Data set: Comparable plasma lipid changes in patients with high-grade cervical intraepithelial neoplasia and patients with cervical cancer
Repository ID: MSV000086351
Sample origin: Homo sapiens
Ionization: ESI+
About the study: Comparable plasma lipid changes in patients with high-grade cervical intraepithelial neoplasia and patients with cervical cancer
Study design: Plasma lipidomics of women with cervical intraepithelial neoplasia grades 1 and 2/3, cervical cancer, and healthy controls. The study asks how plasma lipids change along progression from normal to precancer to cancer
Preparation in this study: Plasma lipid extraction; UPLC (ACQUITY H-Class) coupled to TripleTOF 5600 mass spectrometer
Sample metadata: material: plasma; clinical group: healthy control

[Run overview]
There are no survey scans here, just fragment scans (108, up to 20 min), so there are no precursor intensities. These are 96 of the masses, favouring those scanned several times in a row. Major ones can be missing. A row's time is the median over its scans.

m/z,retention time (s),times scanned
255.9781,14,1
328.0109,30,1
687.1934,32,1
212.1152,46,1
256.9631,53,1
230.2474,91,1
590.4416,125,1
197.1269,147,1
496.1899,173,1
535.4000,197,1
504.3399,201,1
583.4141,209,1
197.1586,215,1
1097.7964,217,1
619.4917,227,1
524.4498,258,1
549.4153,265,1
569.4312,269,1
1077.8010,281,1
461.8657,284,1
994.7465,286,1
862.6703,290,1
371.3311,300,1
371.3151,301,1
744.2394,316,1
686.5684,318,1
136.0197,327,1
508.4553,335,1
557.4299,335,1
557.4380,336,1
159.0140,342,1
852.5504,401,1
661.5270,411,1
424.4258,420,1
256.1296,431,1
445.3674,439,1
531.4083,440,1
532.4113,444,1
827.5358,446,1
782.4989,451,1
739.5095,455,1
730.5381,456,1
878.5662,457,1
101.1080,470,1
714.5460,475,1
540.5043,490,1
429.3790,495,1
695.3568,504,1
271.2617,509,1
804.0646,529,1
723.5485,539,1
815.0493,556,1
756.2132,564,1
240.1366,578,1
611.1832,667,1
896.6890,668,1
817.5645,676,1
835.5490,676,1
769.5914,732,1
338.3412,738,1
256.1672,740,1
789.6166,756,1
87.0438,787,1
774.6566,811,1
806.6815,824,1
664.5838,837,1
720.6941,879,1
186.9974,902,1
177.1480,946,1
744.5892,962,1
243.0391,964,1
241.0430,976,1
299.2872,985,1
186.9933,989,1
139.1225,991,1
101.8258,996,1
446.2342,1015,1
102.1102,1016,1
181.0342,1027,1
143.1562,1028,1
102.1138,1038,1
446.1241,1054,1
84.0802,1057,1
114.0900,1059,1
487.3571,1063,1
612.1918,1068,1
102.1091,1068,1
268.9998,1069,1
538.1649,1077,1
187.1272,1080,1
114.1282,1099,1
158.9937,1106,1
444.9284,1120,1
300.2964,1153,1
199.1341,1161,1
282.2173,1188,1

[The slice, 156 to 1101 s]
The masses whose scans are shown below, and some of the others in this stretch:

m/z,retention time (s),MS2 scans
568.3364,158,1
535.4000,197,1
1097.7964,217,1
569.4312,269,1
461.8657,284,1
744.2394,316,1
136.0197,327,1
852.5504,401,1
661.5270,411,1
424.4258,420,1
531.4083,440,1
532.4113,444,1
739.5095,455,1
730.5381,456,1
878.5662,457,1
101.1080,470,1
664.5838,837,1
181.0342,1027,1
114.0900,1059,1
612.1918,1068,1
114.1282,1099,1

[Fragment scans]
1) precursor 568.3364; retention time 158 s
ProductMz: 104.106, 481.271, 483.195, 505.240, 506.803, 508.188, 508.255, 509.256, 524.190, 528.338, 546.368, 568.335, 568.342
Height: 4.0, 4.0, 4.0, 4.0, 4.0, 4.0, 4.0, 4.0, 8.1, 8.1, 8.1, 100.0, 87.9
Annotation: Best ion formula, uncertain: C28H52NNaO7P+. This ion alone may not settle the call.

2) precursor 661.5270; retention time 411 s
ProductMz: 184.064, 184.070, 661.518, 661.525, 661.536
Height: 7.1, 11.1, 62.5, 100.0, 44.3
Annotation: Best ion formula, uncertain: C36H74N2O6P+. A better scan would help confirm this. Confidence 0.87.

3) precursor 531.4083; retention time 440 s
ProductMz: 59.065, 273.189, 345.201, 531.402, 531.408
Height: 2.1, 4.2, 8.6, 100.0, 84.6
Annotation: Best ion formula, uncertain: C30H59O5S+. A better scan would help confirm this.

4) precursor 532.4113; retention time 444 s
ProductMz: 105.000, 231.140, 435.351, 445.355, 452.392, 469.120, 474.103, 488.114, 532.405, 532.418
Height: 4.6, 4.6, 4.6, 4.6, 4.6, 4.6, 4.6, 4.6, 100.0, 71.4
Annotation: Best ion formula, uncertain: C30H59O5S+. The selected precursor is its M+1 isotope peak.

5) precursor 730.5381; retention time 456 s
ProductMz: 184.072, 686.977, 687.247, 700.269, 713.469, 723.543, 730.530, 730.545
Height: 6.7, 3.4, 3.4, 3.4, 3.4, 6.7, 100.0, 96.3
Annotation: Ion C40H77NO8P+, likely [M+H]+ of C40H76NO8P; structure open.

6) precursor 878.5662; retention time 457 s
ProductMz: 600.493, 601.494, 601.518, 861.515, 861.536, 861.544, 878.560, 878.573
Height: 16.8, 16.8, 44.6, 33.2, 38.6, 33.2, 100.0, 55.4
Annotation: Best ion formula, uncertain: C50H82NNaO8P+. This ion alone may not settle the call. Confidence 0.56.
Peak assignments:
- 878.573 C50H82NNaO8P+ precursor
- 878.560 C50H82NNaO8P+ precursor
- 861.544 C50H79NaO8P+
- 861.536 C50H79NaO8P+

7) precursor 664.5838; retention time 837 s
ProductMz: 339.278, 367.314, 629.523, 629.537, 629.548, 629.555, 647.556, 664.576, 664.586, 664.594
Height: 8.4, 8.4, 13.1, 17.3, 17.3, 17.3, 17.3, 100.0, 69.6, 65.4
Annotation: Best ion formula, uncertain: C41H78NO5+. A better scan would help confirm this.

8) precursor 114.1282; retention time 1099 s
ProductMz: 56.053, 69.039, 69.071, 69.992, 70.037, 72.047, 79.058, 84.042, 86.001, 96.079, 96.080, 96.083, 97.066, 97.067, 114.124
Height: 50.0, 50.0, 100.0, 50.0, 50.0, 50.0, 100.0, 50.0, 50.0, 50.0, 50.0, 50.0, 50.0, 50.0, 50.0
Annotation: Best ion formula, uncertain: C7H16N+.

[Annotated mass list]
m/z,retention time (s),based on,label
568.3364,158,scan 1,tentatively C28H52NNaO7P+
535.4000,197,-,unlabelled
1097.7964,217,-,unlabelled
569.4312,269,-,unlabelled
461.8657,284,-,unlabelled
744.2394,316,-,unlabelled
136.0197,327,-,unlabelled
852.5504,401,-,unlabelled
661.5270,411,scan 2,tentatively C36H74N2O6P+
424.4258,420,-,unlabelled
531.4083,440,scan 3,tentatively C30H59O5S+
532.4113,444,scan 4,perhaps an isotope peak of C30H59O5S+
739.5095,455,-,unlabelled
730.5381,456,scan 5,probably C40H76NO8P [M+H]+
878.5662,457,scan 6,tentatively C50H82NNaO8P+
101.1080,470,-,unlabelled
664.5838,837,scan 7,tentatively C41H78NO5+
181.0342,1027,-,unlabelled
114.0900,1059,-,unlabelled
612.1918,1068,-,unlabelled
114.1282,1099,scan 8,tentatively C7H16N+